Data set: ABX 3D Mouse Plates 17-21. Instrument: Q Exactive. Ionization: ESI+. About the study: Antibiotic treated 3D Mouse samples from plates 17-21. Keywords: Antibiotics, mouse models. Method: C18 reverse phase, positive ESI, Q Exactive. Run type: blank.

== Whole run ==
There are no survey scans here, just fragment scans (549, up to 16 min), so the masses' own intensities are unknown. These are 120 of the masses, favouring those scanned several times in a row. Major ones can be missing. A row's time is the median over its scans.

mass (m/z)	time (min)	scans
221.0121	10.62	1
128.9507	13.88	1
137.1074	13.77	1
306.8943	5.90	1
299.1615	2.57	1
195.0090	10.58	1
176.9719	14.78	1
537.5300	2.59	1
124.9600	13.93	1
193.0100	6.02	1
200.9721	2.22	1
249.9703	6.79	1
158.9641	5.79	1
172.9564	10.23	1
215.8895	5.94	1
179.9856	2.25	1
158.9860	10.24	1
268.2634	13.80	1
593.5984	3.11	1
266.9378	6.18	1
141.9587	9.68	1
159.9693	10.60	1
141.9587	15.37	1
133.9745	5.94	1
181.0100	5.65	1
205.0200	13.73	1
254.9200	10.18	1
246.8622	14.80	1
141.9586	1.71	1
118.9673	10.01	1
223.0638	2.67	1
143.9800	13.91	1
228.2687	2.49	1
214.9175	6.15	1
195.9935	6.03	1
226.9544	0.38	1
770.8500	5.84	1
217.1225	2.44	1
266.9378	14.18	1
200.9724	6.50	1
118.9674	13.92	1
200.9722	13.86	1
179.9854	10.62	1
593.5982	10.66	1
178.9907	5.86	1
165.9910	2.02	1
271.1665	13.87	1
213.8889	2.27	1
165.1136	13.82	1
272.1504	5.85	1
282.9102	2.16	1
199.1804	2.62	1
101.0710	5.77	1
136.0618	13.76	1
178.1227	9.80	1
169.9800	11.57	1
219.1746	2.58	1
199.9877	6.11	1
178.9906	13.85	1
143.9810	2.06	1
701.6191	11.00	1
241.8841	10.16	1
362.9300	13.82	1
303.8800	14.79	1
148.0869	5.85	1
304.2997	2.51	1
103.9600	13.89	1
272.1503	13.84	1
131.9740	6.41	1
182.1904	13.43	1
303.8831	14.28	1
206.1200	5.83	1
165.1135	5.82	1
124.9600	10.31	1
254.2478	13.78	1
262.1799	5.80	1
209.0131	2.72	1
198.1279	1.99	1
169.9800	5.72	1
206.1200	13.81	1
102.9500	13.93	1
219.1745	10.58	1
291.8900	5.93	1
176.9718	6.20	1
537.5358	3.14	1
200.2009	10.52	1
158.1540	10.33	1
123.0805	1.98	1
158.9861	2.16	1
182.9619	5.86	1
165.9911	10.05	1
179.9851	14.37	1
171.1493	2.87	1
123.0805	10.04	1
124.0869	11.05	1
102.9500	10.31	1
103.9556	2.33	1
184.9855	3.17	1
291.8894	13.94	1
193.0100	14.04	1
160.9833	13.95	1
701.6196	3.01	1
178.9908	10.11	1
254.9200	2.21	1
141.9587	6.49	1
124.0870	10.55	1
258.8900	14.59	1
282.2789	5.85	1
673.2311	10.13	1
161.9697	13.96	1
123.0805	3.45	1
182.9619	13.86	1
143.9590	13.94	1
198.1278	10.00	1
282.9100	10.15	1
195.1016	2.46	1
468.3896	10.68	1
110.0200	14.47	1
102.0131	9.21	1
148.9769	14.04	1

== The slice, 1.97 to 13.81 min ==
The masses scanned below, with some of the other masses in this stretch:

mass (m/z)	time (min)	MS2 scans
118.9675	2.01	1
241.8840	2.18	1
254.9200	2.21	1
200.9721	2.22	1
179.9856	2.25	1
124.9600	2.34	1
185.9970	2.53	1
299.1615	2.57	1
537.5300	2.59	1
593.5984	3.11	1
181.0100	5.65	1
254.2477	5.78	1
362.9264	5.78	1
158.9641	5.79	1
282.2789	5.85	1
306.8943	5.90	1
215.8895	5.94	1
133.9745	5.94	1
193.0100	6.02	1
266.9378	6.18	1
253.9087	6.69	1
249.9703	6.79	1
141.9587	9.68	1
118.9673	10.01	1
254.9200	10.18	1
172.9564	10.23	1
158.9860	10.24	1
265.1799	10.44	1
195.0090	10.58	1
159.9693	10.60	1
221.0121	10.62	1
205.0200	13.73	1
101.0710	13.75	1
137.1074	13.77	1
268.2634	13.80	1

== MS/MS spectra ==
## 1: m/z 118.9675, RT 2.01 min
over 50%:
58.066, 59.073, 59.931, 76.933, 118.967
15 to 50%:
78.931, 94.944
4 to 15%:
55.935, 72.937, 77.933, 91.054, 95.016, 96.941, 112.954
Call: Likely inorganic or metal-containing ion.

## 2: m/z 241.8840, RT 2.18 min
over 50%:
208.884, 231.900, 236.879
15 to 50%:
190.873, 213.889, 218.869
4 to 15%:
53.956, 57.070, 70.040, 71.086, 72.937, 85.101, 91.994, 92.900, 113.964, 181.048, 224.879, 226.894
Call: Likely inorganic or metal-containing ion.

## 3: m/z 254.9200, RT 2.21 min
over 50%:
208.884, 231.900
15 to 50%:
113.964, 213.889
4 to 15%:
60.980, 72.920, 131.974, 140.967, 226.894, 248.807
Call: Likely inorganic or metal-containing ion.

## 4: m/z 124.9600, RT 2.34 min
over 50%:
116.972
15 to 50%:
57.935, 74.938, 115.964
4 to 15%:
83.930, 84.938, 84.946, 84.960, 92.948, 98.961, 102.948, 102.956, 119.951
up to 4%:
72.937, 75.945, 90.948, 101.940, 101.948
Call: Likely inorganic or metal-containing ion.

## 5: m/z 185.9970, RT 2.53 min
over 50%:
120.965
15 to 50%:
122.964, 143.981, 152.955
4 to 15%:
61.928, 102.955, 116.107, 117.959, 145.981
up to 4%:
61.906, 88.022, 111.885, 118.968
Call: Likely inorganic or metal-containing ion.

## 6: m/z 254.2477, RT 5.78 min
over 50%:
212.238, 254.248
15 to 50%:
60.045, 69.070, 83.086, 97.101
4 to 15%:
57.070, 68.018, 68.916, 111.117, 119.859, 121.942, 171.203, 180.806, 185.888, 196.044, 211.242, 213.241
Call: C16H32NO+; most likely C16H31NO as [M+H]+. No structure assigned.
Annotated peaks:
254.248 precursor
212.238 C14H30N+
211.242 C15H31+
111.117 C8H15+
97.101 C7H13+
83.086 C6H11+
69.070 C5H9+
60.045 C2H6NO+
57.070 C4H9+

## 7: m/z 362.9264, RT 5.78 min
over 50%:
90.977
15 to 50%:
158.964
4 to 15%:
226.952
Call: Likely salt cluster ion.

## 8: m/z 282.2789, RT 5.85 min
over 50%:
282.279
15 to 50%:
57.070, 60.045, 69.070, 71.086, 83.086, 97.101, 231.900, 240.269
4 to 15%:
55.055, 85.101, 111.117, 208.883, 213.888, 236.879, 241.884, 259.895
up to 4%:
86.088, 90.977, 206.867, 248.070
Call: The ion is C18H36NO+.
Annotated peaks:
282.279 precursor
240.269 C16H34N+
111.117 C8H15+
97.101 C7H13+
85.101 C6H13+
83.086 C6H11+
71.086 C5H11+
69.070 C5H9+
60.045 C2H6NO+
57.070 C4H9+
55.055 C4H7+
Chance of each structure:
CCCCCCC=CCCCCCCCCNC(C)=O as [M+H]+ (in silico): 0.09
N-[(2S,3R)-3-hydroxyhexadecan-2-yl]acetamide, CCCCCCCCCCCCCC(O)C(C)NC(C)=O as [M+H-H2O]+: 0.03
something else: 0.88

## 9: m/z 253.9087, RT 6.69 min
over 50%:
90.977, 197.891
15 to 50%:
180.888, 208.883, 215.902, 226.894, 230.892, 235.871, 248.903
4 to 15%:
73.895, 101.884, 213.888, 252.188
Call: Likely inorganic or metal-containing ion.

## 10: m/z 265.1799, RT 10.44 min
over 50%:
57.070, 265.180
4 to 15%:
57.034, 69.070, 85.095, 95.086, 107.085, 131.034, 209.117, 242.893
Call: The ion is C16H25O3+.
Annotated peaks:
265.180 precursor
209.117 C12H17O3+
107.085 C8H11+
95.086 C7H11+
69.070 C5H9+
57.070 C4H9+
57.034 C3H5O+
Chance of each structure for C16H24O3 [M+H]+:
Methyl 3,5-di-tert-butyl-4-hydroxybenzoate, COC(=O)c1cc(C(C)(C)C)c(O)c(C(C)(C)C)c1: 0.26
2-(3,5-ditert-butyl-4-hydroxyphenyl)acetic acid, CC(C)(C)c1cc(CC(=O)O)cc(C(C)(C)C)c1O: 0.04
something else: 0.70

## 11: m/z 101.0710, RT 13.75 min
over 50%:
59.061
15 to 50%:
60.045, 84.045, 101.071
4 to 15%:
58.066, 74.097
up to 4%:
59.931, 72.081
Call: C4H9N2O+; most likely C4H8N2O as [M+H]+. No structure assigned. Likely class: Carboxylic acids and derivatives.
Annotated peaks:
101.071 precursor
84.045 C4H6NO+
60.045 C2H6NO+
59.061 C2H7N2+
58.066 C3H8N+
Chance of each structure for C4H8N2O [M+H]+:
N-(1-aminoethylidene)acetamide, CC(=O)N=C(C)N: 0.10
N-(methyliminomethyl)acetamide, CN=CNC(C)=O: 0.05
something else: 0.85

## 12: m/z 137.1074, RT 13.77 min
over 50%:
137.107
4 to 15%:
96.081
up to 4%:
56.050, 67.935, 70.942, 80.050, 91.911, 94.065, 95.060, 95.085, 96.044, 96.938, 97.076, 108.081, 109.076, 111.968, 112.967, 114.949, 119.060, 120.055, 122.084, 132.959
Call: The ion is C8H13N2+.
Annotated peaks:
137.107 precursor
122.084 C7H10N2+•
109.076 C6H9N2+
108.081 C7H10N+
97.076 C5H9N2+
96.081 C6H10N+
95.085 C7H11+
95.060 C5H7N2+
94.065 C6H8N+
80.050 C5H6N+
56.050 C3H6N+

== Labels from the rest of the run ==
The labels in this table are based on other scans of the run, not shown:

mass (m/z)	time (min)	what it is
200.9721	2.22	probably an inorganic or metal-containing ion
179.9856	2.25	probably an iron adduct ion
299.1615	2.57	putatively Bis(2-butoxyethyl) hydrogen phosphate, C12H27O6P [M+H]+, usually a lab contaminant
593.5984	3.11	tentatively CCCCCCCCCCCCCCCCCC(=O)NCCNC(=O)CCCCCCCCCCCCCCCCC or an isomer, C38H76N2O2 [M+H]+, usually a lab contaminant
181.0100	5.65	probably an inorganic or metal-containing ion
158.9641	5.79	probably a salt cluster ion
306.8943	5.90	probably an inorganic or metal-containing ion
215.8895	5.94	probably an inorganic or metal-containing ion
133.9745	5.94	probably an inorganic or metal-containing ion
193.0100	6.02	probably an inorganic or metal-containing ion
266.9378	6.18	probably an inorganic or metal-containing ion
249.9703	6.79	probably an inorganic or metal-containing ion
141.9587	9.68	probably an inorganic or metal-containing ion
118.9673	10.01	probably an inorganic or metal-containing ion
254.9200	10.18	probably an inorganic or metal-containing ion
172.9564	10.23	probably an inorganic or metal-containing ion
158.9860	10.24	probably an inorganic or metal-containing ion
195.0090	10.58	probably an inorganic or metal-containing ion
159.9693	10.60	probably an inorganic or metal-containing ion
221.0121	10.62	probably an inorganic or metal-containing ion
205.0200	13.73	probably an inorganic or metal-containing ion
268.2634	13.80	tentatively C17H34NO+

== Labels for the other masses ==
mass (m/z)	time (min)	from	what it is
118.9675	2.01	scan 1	probably an inorganic or metal-containing ion
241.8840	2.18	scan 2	probably an inorganic or metal-containing ion
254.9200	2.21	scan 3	probably an inorganic or metal-containing ion
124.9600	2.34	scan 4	probably an inorganic or metal-containing ion
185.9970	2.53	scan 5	probably an inorganic or metal-containing ion
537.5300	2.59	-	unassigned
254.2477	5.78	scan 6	probably C16H31NO [M+H]+
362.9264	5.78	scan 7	probably a salt cluster ion
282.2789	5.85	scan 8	C18H36NO+
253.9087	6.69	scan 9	probably an inorganic or metal-containing ion
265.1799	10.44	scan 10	C16H25O3+
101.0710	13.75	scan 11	probably C4H8N2O [M+H]+
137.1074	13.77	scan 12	C8H13N2+